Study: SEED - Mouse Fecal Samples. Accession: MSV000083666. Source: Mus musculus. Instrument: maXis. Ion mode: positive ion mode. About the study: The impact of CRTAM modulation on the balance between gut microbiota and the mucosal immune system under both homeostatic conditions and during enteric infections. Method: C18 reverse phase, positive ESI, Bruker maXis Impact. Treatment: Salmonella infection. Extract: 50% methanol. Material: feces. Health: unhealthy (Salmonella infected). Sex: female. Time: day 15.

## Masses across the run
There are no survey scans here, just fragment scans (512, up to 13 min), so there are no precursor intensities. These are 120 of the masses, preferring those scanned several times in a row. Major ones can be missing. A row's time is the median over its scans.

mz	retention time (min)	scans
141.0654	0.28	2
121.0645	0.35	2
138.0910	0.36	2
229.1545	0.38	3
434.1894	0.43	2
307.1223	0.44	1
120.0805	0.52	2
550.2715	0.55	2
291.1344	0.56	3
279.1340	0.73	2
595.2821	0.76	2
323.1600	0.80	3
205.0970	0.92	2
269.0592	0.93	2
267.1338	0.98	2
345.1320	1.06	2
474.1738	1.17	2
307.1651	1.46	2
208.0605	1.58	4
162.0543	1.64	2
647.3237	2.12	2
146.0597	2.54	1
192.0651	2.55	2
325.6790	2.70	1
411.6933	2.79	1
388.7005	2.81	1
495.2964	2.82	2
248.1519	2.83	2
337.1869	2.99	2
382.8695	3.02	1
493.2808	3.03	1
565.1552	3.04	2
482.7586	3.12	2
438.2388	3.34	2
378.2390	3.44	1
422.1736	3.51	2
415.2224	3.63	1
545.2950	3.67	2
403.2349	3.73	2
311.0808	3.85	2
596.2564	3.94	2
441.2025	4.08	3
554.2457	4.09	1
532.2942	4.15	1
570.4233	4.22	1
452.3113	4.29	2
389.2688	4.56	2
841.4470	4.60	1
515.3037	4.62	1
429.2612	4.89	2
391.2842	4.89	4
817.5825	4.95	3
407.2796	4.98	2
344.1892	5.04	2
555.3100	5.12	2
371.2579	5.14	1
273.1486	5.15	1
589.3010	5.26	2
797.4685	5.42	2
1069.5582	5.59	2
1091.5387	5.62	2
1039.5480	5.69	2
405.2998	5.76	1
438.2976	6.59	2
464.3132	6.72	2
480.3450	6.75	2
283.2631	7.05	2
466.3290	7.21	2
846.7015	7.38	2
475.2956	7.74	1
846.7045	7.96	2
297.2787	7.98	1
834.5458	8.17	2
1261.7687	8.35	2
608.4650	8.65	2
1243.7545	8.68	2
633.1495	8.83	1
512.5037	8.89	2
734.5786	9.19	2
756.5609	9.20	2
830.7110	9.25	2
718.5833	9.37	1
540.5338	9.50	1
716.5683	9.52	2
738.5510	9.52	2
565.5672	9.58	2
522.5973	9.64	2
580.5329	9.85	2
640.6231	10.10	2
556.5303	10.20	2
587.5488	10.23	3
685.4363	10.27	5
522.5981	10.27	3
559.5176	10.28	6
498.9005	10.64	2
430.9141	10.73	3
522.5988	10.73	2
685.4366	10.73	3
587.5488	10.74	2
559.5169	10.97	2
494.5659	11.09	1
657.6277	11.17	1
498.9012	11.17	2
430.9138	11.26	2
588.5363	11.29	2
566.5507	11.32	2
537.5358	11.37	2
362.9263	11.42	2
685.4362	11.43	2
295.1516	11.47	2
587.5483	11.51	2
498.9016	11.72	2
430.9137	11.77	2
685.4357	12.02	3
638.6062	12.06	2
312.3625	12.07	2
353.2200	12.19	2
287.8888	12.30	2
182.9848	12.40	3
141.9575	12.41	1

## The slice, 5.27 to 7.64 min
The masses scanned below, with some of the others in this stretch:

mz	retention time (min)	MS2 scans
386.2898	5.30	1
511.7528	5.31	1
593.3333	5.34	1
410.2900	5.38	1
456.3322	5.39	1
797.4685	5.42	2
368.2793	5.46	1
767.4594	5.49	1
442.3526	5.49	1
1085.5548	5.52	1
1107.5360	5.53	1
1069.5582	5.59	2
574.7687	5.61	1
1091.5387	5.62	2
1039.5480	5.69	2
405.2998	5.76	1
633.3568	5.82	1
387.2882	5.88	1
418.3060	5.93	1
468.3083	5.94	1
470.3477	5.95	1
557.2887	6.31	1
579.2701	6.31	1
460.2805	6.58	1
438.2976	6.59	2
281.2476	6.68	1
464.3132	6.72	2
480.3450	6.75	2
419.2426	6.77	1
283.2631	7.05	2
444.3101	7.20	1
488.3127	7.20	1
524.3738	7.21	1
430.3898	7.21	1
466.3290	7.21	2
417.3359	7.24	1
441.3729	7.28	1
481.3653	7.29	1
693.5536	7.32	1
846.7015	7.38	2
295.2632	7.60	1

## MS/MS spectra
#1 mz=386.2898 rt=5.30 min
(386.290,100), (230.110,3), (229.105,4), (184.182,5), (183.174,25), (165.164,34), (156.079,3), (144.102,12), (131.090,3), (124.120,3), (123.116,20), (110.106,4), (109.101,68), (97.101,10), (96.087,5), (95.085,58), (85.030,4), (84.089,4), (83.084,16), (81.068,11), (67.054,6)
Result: C21H40NO5+; most likely C21H39NO5 as [M+H]+. No structure assigned. Confidence 0.84.
Fragment ions: 67.054 C5H7+; 95.085 C7H11+; 97.101 C7H13+; 109.101 C8H13+; 123.116 C9H15+; 144.102 C7H14NO2+; 165.164 C12H21+; 183.174 C12H23O+; 386.290 C21H40NO5+ precursor

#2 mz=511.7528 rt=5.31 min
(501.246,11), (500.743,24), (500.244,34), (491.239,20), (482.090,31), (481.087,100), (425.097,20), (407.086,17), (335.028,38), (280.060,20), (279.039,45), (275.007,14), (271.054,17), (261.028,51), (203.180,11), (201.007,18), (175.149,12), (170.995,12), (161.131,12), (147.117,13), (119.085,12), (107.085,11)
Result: By mass alone: 147.117 C11H15+, 119.085 C9H11+, 107.085 C8H11+.

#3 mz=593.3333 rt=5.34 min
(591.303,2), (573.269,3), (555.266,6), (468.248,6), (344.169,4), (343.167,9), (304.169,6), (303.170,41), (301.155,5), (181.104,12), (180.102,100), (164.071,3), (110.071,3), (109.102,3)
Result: [M+H]+ of C33H44N4O6; best candidate, uncertain: Urobilinogen, CCC1=C(C)C(Cc2[nH]c(Cc3[nH]c(CC4NC(=O)C(C)=C4CC)c(C)c3CCC(=O)O)c(CCC(=O)O)c2C)NC1=O. Confidence 0.63. Likely class: Tetrapyrroles and derivatives.
Fragment ions: 180.102 C10H14NO2+; 301.155 C17H21N2O3+; 303.170 C17H23N2O3+; 304.169 C21H22NO+; 468.248 C26H34N3O5+ loss of C7H11NO
Candidates for C33H44N4O6 [M+H]+, with the chance of each: 63% Urobilinogen, CCC1=C(C)C(Cc2[nH]c(Cc3[nH]c(CC4NC(=O)C(C)=C4CC)c(C)c3CCC(=O)O)c(CCC(=O)O)c2C)NC1=O; 6% CCC1=C(C)C(Cc2[nH]c(Cc3[nH]c(CC4NC(=O)C(CC)=C4C)c(C)c3CCC(=O)O)c(CCC(=O)O)c2C)NC1=O; 31% not listed

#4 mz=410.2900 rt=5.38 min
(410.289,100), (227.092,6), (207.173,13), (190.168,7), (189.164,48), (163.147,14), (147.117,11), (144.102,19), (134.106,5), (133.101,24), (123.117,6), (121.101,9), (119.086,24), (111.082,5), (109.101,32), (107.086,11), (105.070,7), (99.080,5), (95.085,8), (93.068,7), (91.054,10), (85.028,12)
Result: C23H40NO5+; most likely C23H39NO5 as [M+H]+. No structure assigned. Confidence 0.83.
Fragment ions: 85.028 C4H5O2+; 91.054 C7H7+; 95.085 C7H11+; 99.080 C6H11O+; 105.070 C8H9+; 107.086 C8H11+; 109.101 C8H13+; 119.086 C9H11+; 121.101 C9H13+; 123.117 C9H15+; 133.101 C10H13+; 144.102 C7H14NO2+; 147.117 C11H15+; 163.147 C12H19+; 189.164 C14H21+; 207.173 C14H23O+; 227.092 C11H15O5+ loss of C12H25N; 410.289 C23H40NO5+ precursor

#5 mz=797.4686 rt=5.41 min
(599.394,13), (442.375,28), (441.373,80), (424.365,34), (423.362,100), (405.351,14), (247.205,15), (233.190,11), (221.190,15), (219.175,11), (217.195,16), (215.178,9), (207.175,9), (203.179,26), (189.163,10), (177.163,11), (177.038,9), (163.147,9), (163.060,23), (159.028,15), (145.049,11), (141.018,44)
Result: Tentatively Soyasaponin III, CC1(C)CC(O)C2(C)CCC3(C)C(=CCC4C5(C)CCC(OC6OC(C(=O)O)C(O)C(O)C6OC6OC(CO)C(O)C(O)C6O)C(C)(CO)C5CCC43C)C2C1 or a related isomer (C42H68O14, [M+H]+). Confidence 0.69. Likely class: Prenol lipids.
Fragment ions: 141.018 C6H5O4+; 145.049 C6H9O4+; 159.028 C6H7O5+; 163.060 C6H11O5+; 163.147 C12H19+; 177.038 C6H9O6+; 177.163 C13H21+; 189.163 C14H21+; 203.179 C15H23+; 207.175 C14H23O+; 215.178 C16H23+; 217.195 C16H25+; 219.175 C15H23O+; 221.190 C15H25O+; 233.190 C16H25O+; 247.205 C17H27O+; 405.351 C30H45+; 423.362 C30H47O+; 441.373 C30H49O2+; 599.394 C36H55O7+ loss of C6H14O7

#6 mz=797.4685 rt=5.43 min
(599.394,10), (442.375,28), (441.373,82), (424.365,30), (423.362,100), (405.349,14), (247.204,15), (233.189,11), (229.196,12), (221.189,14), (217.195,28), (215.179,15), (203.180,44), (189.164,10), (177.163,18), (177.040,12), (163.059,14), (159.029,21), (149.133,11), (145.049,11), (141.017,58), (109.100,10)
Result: Tentatively Soyasaponin III, CC1(C)CC(O)C2(C)CCC3(C)C(=CCC4C5(C)CCC(OC6OC(C(=O)O)C(O)C(O)C6OC6OC(CO)C(O)C(O)C6O)C(C)(CO)C5CCC43C)C2C1 or a related isomer (C42H68O14, [M+H]+). Confidence 0.69. Likely class: Prenol lipids.
Fragment ions: 141.017 C6H5O4+; 145.049 C6H9O4+; 149.133 C11H17+; 159.029 C6H7O5+; 163.059 C6H11O5+; 177.163 C13H21+; 189.164 C14H21+; 203.180 C15H23+; 215.179 C16H23+; 217.195 C16H25+; 221.189 C15H25O+; 233.189 C16H25O+; 247.204 C17H27O+; 423.362 C30H47O+; 441.373 C30H49O2+; 599.394 C36H55O7+ loss of C6H14O7

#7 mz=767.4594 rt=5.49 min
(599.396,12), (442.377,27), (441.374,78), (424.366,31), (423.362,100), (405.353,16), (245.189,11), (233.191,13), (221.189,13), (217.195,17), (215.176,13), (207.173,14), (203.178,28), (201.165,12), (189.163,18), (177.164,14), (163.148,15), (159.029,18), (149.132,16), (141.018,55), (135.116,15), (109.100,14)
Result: [M+H]+ of C41H66O13; probably Soyasaponin IV, CC1(C)CC(O)C2(C)CCC3(C)C(=CCC4C5(C)CCC(OC6OC(C(=O)O)C(O)C(O)C6OC6OCC(O)C(O)C6O)C(C)(CO)C5CCC43C)C2C1 or a near isomer. Confidence 0.85.
Fragment ions: 109.100 C8H13+; 135.116 C10H15+; 141.018 C6H5O4+; 149.132 C11H17+; 159.029 C6H7O5+; 163.148 C12H19+; 177.164 C13H21+; 189.163 C14H21+; 203.178 C15H23+; 207.173 C14H23O+; 217.195 C16H25+; 221.189 C15H25O+; 245.189 C17H25O+; 423.362 C30H47O+
Candidates for C41H66O13 [M+H]+, with the chance of each: 31% Soyasaponin IV, CC1(C)CC(O)C2(C)CCC3(C)C(=CCC4C5(C)CCC(OC6OC(C(=O)O)C(O)C(O)C6OC6OCC(O)C(O)C6O)C(C)(CO)C5CCC43C)C2C1; 5% CC1(C)CC(O)C2(C)CCC3(C)C(=CCC4C5(C)CCC(OC6OC(C(=O)O)C(O)C(O)C6OC6OC(CO)C(O)C6O)C(C)(CO)C5CCC43C)C2C1; 64% not listed

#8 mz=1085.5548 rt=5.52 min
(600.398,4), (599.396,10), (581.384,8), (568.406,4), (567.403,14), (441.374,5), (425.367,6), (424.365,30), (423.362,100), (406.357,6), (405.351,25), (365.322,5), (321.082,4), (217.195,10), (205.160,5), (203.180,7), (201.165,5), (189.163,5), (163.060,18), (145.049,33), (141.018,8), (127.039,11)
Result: [M+H]+ of C54H84O22; probably CC1=C(O)C(=O)CC(OC2CC(C)(C)CC3C4=CCC5C6(C)CCC(OC7OC(C(=O)O)C(O)C(O)C7OC7OC(CO)C(O)C(O)C7OC7OC(CO)C(O)C(O)C7O)C(C)(CO)C6CCC5(C)C4(C)CCC23C)O1 or a near isomer. Confidence 0.70. Likely class: Prenol lipids.
Fragment ions: 127.039 C6H7O3+; 141.018 C6H5O4+; 145.049 C6H9O4+; 163.060 C6H11O5+; 189.163 C14H21+; 203.180 C15H23+; 217.195 C16H25+; 321.082 C12H17O10+; 405.351 C30H45+; 423.362 C30H47O+

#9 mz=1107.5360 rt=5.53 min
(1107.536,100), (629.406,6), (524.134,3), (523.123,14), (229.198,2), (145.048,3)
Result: Appears at about the same time as scan 8, and the two masses fit one molecule, C54H84O22, as [M+H]+ there and [M+Na]+ here. The ion is then C54H84NaO22+.

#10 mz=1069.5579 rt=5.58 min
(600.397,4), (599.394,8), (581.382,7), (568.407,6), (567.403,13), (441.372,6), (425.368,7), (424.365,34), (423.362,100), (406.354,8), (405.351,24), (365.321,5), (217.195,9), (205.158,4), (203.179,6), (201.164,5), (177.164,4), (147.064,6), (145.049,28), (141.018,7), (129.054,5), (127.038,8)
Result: [M+H]+ of C54H84O21; probably Soyasaponin bg, CC1=C(O)C(=O)CC(OC2CC(C)(C)CC3C4=CCC5C6(C)CCC(OC7OC(C(=O)O)C(O)C(O)C7OC7OC(CO)C(O)C(O)C7OC7OC(C)C(O)C(O)C7O)C(C)(CO)C6CCC5(C)C4(C)CCC23C)O1 or a near isomer. Confidence 0.72.
Fragment ions: 127.038 C6H7O3+; 129.054 C6H9O3+; 141.018 C6H5O4+; 145.049 C6H9O4+; 147.064 C6H11O4+; 177.164 C13H21+; 201.164 C15H21+; 203.179 C15H23+; 217.195 C16H25+; 365.321 C27H41+; 405.351 C30H45+; 423.362 C30H47O+; 441.372 C30H49O2+; 599.394 C36H55O7+

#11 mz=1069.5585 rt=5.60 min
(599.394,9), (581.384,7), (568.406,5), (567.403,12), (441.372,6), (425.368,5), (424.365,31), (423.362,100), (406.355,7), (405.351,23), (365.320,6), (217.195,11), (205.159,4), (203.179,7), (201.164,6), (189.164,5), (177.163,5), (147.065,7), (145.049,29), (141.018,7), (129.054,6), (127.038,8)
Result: [M+H]+ of C54H84O21; probably Soyasaponin bg, CC1=C(O)C(=O)CC(OC2CC(C)(C)CC3C4=CCC5C6(C)CCC(OC7OC(C(=O)O)C(O)C(O)C7OC7OC(CO)C(O)C(O)C7OC7OC(C)C(O)C(O)C7O)C(C)(CO)C6CCC5(C)C4(C)CCC23C)O1 or a near isomer. Confidence 0.72.
Fragment ions: 127.038 C6H7O3+; 129.054 C6H9O3+; 141.018 C6H5O4+; 145.049 C6H9O4+; 147.065 C6H11O4+; 177.163 C13H21+; 189.164 C14H21+; 201.164 C15H21+; 203.179 C15H23+; 205.159 C14H21O+; 217.195 C16H25+; 365.320 C27H41+; 405.351 C30H45+; 423.362 C30H47O+; 441.372 C30H49O2+; 599.394 C36H55O7+

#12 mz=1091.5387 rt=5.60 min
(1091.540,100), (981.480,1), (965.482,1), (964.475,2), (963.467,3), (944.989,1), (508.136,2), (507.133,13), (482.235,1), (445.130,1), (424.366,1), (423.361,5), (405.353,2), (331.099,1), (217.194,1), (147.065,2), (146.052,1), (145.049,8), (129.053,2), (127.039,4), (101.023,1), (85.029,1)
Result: Elutes with scan 10, and the two masses fit one molecule, C54H84O21, as [M+H]+ there and [M+Na]+ here. [M+Na]+ of C54H84O21; probably Soyasaponin bg, CC1=C(O)C(=O)CC(OC2CC(C)(C)CC3C4=CCC5C6(C)CCC(OC7OC(C(=O)O)C(O)C(O)C7OC7OC(CO)C(O)C(O)C7OC7OC(C)C(O)C(O)C7O)C(C)(CO)C6CCC5(C)C4(C)CCC23C)O1 or a near isomer. Confidence 0.74.
Fragment ions: 85.029 C4H5O2+; 101.023 C4H5O3+; 127.039 C6H7O3+; 145.049 C6H9O4+; 147.065 C6H11O4+; 217.194 C16H25+; 331.099 C12H20NaO9+; 423.361 C30H47O+; 445.130 C17H26NaO12+; 1091.540 C54H84NaO21+ precursor
Candidates for C54H84O21 [M+Na]+, with the chance of each: 48% Soyasaponin bg, CC1=C(O)C(=O)CC(OC2CC(C)(C)CC3C4=CCC5C6(C)CCC(OC7OC(C(=O)O)C(O)C(O)C7OC7OC(CO)C(O)C(O)C7OC7OC(C)C(O)C(O)C7O)C(C)(CO)C6CCC5(C)C4(C)CCC23C)O1; 52% not listed

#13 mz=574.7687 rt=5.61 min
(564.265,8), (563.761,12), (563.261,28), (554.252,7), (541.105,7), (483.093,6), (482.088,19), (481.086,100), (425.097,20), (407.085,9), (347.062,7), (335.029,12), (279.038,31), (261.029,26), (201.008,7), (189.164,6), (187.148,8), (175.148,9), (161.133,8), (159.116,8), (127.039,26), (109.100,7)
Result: By mass alone: 159.116 C12H15+, 127.039 C6H7O3+.

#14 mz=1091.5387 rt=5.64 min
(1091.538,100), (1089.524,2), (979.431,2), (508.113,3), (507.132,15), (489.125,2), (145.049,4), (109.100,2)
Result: Elutes with scan 10, and the two masses fit one molecule, C54H84O21, as [M+H]+ there and [M+Na]+ here. [M+Na]+ of C54H84O21; probably Soyasaponin bg, CC1=C(O)C(=O)CC(OC2CC(C)(C)CC3C4=CCC5C6(C)CCC(OC7OC(C(=O)O)C(O)C(O)C7OC7OC(CO)C(O)C(O)C7OC7OC(C)C(O)C(O)C7O)C(C)(CO)C6CCC5(C)C4(C)CCC23C)O1 or a near isomer. Confidence 0.79. Likely class: Prenol lipids.
Fragment ions: 109.100 C8H13+; 145.049 C6H9O4+; 1091.538 C54H84NaO21+ precursor

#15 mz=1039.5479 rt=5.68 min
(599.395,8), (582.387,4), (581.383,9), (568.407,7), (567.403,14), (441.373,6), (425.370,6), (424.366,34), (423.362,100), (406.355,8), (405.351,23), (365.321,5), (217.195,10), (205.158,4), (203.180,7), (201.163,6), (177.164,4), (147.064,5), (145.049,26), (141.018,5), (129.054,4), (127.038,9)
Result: [M+H]+ of C53H82O20; probably 3-Rha(1-2)Ara(1-2)GluA-22-DDMP Soyasaponenol B (NMR), CC1=C(O)C(=O)CC(OC2CC(C)(C)CC3C4=CCC5C6(C)CCC(OC7OC(C(=O)O)C(O)C(O)C7OC7OCC(O)C(O)C7OC7OC(C)C(O)C(O)C7O)C(C)(CO)C6CCC5(C)C4(C)CCC23C)O1 or a near isomer. Confidence 0.80. Likely class: Organooxygen compounds.
Fragment ions: 127.038 C6H7O3+; 129.054 C6H9O3+; 141.018 C6H5O4+; 145.049 C6H9O4+; 147.064 C6H11O4+; 177.164 C13H21+; 201.163 C15H21+; 203.180 C15H23+; 217.195 C16H25+; 405.351 C30H45+; 423.362 C30H47O+; 441.373 C30H49O2+; 581.383 C36H53O6+; 599.395 C36H55O7+

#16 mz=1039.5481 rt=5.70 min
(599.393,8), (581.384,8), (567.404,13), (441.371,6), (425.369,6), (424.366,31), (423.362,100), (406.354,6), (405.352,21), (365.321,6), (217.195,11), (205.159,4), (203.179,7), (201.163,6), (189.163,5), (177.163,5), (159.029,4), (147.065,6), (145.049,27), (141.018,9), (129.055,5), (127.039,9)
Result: [M+H]+ of C53H82O20; probably 3-Rha(1-2)Ara(1-2)GluA-22-DDMP Soyasaponenol B (NMR), CC1=C(O)C(=O)CC(OC2CC(C)(C)CC3C4=CCC5C6(C)CCC(OC7OC(C(=O)O)C(O)C(O)C7OC7OCC(O)C(O)C7OC7OC(C)C(O)C(O)C7O)C(C)(CO)C6CCC5(C)C4(C)CCC23C)O1 or a near isomer. Confidence 0.80. Likely class: Organooxygen compounds.
Fragment ions: 127.039 C6H7O3+; 129.055 C6H9O3+; 141.018 C6H5O4+; 145.049 C6H9O4+; 147.065 C6H11O4+; 177.163 C13H21+; 189.163 C14H21+; 201.163 C15H21+; 203.179 C15H23+; 217.195 C16H25+; 365.321 C27H41+; 405.352 C30H45+; 423.362 C30H47O+; 441.371 C30H49O2+; 581.384 C36H53O6+; 599.393 C36H55O7+

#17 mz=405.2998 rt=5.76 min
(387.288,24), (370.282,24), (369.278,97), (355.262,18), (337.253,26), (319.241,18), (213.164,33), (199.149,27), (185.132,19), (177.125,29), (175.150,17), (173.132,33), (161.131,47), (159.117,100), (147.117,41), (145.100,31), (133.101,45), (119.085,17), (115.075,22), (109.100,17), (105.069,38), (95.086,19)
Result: C25H41O4+; most likely C25H40O4 as [M+H]+. No structure assigned. Confidence 0.96. Likely class: Steroids and steroid derivatives.
Fragment ions: 95.086 C7H11+; 105.069 C8H9+; 109.100 C8H13+; 115.075 C6H11O2+; 119.085 C9H11+; 133.101 C10H13+; 145.100 C11H13+; 147.117 C11H15+; 159.117 C12H15+; 161.131 C12H17+; 173.132 C13H17+; 185.132 C14H17+; 199.149 C15H19+; 213.164 C16H21+ loss of C9H20O4; 319.241 C24H31+; 337.253 C24H33O+; 355.262 C24H35O2+; 369.278 C25H37O2+ loss of 2 H2O; 387.288 C25H39O3+ loss of H2O
Candidates for C25H40O4 [M+H]+, with the chance of each: 24% COC(=O)CCC(C)C1CCC2C3C(=O)CC4CC(O)CCC4(C)C3CCC12C; 8% COC(=O)CCC(C)C1CCC2C3CC(=O)C4CC(O)CCC4(C)C3CCC12C; 68% not listed

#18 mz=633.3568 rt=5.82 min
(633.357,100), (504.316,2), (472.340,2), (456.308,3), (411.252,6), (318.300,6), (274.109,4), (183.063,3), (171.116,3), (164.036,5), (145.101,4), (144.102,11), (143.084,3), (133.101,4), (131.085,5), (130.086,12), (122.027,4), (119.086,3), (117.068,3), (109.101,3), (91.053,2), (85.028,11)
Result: By mass alone: 171.116 C13H15+, 145.101 C11H13+, 144.102 C7H14NO2+, 133.101 C10H13+, 131.085 C10H11+, 130.086 C6H12NO2+, 119.086 C9H11+, 109.101 C8H13+, 85.028 C4H5O2+.

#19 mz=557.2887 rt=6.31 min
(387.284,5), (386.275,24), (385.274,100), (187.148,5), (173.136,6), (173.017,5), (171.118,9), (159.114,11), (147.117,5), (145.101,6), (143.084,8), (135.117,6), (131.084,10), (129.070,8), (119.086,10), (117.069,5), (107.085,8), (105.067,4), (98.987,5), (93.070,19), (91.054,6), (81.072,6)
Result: A weak lead: LPG 22:6, C28H45O9P, [M+H]+. Confidence 0.67.
Fragment ions: 91.054 C7H7+; 93.070 C7H9+; 107.085 C8H11+; 117.069 C9H9+; 119.086 C9H11+; 129.070 C10H9+; 131.084 C10H11+; 135.117 C10H15+; 145.101 C11H13+; 147.117 C11H15+; 187.148 C14H19+; 385.274 C25H37O3+ loss of C3H9O6P

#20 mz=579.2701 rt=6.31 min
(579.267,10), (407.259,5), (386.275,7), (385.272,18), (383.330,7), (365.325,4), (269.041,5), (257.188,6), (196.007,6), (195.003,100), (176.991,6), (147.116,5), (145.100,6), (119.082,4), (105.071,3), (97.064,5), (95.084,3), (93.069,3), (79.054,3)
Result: Appears at about the same time as scan 19, and the two masses fit one molecule, C28H45O9P, as [M+H]+ there and [M+Na]+ here. A weak lead: LPG 22:6, C28H45O9P, [M+Na]+. This scan alone may not settle the call. Confidence 0.61.
Fragment ions: 97.064 C6H9O+; 145.100 C11H13+; 147.116 C11H15+; 176.991 C3H7NaO5P+; 195.003 C3H9NaO6P+; 383.330 C27H43O+ loss of CH2NaO8P; 579.267 C28H45NaO9P+ precursor

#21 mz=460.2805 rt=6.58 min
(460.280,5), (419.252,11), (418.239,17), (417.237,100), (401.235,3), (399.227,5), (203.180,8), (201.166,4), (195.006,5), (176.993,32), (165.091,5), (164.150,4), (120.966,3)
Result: Ion formula probably C21H44NNaO6P+. This ion alone may not settle the call. Confidence 0.83.
Fragment ions: 165.091 C10H13O2+; 399.227 C19H37NaO5P+ loss of C2H7NO; 417.237 C19H39NaO6P+ loss of C2H5N; 419.252 C19H41NaO6P+ loss of C2H3N; 460.280 C21H44NNaO6P+ precursor

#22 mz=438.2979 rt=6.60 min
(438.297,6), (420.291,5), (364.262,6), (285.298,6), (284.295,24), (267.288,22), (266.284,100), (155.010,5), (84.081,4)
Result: C21H44NO6P, seen as [M+H]+: LPE O-16:1. The chain is known only by its carbons and double bonds. Belongs to ether lysophosphatidylethanolamine.
Fragment ions: 84.081 C5H10N+; 155.010 C3H8O5P+; 266.284 C18H36N+ loss of C3H9O6P; 284.295 C18H38NO+ loss of C3H7O5P; 438.297 C21H45NO6P+ precursor

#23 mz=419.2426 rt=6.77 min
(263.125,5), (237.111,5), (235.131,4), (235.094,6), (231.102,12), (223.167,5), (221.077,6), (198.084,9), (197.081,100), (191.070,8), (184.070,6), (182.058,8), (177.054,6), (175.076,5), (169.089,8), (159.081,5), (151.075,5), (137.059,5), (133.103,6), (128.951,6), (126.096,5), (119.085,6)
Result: Ion formula probably C24H35O6+. Confidence 0.85.
Fragment ions: 119.085 C9H11+; 137.059 C8H9O2+; 151.075 C9H11O2+; 175.076 C11H11O2+; 177.054 C10H9O3+; 191.070 C11H11O3+; 197.081 C10H13O4+; 231.102 C14H15O3+ loss of C10H20O3; 237.111 C13H17O4+ loss of C11H18O2

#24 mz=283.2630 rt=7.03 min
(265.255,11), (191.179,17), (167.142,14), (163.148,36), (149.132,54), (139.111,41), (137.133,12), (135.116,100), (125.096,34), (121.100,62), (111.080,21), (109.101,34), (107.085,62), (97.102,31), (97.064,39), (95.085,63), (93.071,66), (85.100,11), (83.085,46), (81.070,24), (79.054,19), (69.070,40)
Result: C18H35O2+; most likely C18H34O2 as [M+H]+. No structure assigned. Confidence 0.85. Likely class: Fatty Acyls.
Fragment ions: 69.070 C5H9+; 79.054 C6H7+; 81.070 C6H9+; 83.085 C6H11+; 85.100 C6H13+ loss of C12H22O2; 95.085 C7H11+ loss of C11H24O2; 97.064 C6H9O+ loss of C12H26O; 97.102 C7H13+ loss of C11H22O2; 107.085 C8H11+; 109.101 C8H13+ loss of C10H22O2; 111.080 C7H11O+ loss of C11H24O; 121.100 C9H13+; 125.096 C8H13O+ loss of C10H22O; 135.116 C10H15+; 137.133 C10H17+ loss of C8H18O2; 139.111 C9H15O+ loss of C9H20O; 149.132 C11H17+; 167.142 C11H19O+ loss of C7H16O

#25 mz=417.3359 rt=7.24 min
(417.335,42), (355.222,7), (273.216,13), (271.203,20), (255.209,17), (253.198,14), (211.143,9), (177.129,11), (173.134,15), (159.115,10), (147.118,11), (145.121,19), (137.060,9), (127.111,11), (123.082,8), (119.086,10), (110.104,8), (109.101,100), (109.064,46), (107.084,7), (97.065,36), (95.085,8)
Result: Ion formula probably C27H45O3+. This spectrum alone may not be enough to confirm it. Confidence 0.56.
Fragment ions: 95.085 C7H11+; 97.065 C6H9O+; 107.084 C8H11+; 109.064 C7H9O+; 109.101 C8H13+; 119.086 C9H11+; 127.111 C8H15O+; 137.060 C8H9O2+; 417.335 C27H45O3+ precursor

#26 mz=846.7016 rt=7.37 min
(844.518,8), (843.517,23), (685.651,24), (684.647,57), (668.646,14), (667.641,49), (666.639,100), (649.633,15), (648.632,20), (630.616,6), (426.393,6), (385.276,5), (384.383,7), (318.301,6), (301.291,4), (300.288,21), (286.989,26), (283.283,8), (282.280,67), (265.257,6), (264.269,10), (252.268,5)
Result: C48H96NO10+; most likely C48H95NO10 as [M+H]+. No structure assigned.

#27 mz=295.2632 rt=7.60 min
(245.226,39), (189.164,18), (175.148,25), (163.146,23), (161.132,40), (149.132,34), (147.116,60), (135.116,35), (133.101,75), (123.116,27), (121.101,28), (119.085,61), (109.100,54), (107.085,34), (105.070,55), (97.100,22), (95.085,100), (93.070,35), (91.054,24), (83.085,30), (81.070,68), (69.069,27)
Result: C19H35O2+; most likely C19H34O2 as [M+H]+. No structure assigned. Confidence 0.84. Likely class: Fatty Acyls.
Fragment ions: 69.069 C5H9+; 81.070 C6H9+; 83.085 C6H11+; 91.054 C7H7+; 93.070 C7H9+; 95.085 C7H11+; 97.100 C7H13+ loss of C12H22O2; 105.070 C8H9+; 107.085 C8H11+ loss of C11H24O2; 109.100 C8H13+ loss of C11H22O2; 119.085 C9H11+; 121.101 C9H13+ loss of C10H22O2; 123.116 C9H15+ loss of C10H20O2; 133.101 C10H13+; 135.116 C10H15+ loss of C9H20O2; 147.116 C11H15+; 149.132 C11H17+ loss of C8H18O2; 161.132 C12H17+; 245.226 C18H29+

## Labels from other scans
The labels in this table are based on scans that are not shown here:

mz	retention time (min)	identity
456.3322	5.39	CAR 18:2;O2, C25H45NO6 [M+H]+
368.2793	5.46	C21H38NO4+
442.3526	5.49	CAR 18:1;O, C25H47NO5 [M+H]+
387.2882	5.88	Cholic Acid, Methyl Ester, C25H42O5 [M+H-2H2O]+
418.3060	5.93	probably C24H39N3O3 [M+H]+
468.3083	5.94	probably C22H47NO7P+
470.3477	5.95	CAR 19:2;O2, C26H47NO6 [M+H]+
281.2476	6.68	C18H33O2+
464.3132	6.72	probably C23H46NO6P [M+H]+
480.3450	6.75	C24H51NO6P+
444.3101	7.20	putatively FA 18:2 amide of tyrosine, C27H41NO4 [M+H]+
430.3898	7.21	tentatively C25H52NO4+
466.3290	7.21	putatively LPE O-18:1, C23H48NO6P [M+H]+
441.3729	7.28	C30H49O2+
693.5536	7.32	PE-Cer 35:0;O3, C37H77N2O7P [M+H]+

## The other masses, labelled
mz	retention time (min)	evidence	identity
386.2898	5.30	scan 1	probably C21H39NO5 [M+H]+
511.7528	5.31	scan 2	unlabelled
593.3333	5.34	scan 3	tentatively Urobilinogen, C33H44N4O6 [M+H]+
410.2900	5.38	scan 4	probably C23H39NO5 [M+H]+
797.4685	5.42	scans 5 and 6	tentatively Soyasaponin III or an isomer, C42H68O14 [M+H]+
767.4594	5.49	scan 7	likely Soyasaponin IV or an isomer, C41H66O13 [M+H]+
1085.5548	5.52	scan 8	likely CC1=C(O)C(=O)CC(OC2CC(C)(C)CC3C4=CCC5C6(C)CCC(OC7OC(C(=O)O)C(O)C(O)C7OC7OC(CO)C(O)C(O)C7OC7OC(CO)C(O)C(O)C7O)C(C)(CO)C6CCC5(C)C4(C)CCC23C)O1 or an isomer, C54H84O22 [M+H]+
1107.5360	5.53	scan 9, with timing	probably [M+Na]+ of the molecule that gives 1085.5548 (C54H84O22)
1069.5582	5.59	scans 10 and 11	likely Soyasaponin bg or an isomer, C54H84O21 [M+H]+
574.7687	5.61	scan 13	unlabelled
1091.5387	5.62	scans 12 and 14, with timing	probably [M+Na]+ of the molecule that gives 1069.5582 (likely Soyasaponin bg or an isomer)
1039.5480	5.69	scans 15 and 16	likely 3-Rha(1-2)Ara(1-2)GluA-22-DDMP Soyasaponenol B (NMR) or an isomer, C53H82O20 [M+H]+
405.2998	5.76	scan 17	probably C25H40O4 [M+H]+
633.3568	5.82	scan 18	unlabelled
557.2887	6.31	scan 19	tentatively LPG 22:6, C28H45O9P [M+H]+
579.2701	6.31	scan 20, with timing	probably [M+Na]+ of the molecule that gives 557.2887 (tentatively LPG 22:6)
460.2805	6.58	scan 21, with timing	probably [M+Na]+ of the molecule that gives 438.2976 (putatively LPE O-16:1)
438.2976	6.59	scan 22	putatively LPE O-16:1, C21H44NO6P [M+H]+
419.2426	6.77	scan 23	tentatively C24H35O6+
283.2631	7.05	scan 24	probably C18H34O2 [M+H]+
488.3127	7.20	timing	probably [M+Na]+ of the molecule that gives 466.3290 (putatively LPE O-18:1)
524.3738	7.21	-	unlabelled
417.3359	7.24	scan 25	tentatively C27H45O3+
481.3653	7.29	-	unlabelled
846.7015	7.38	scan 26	probably C48H95NO10 [M+H]+
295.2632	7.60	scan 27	probably C19H34O2 [M+H]+

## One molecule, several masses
- At 5.52 min, 2 masses probably come from one molecule, likely CC1=C(O)C(=O)CC(OC2CC(C)(C)CC3C4=CCC5C6(C)CCC(OC7OC(C(=O)O)C(O)C(O)C7OC7OC(CO)C(O)C(O)C7OC7OC(CO)C(O)C(O)C7O)C(C)(CO)C6CCC5(C)C4(C)CCC23C)O1 or an isomer (C54H84O22): 1085.5548 [M+H]+ and 1107.5360 [M+Na]+.
- At 5.59 min, 2 masses probably come from one molecule, likely Soyasaponin bg or an isomer (C54H84O21): 1069.5582 [M+H]+ and 1091.5387 [M+Na]+.
- At 6.31 min, 2 masses probably come from one molecule, tentatively LPG 22:6 (C28H45O9P): 557.2887 [M+H]+ and 579.2701 [M+Na]+.
- At 6.59 min, 2 masses probably come from one molecule, putatively LPE O-16:1 (C21H44NO6P): 438.2976 [M+H]+ and 460.2805 [M+Na]+.
- At 7.21 min, 2 masses probably come from one molecule, putatively LPE O-18:1 (C23H48NO6P): 466.3290 [M+H]+ and 488.3127 [M+Na]+.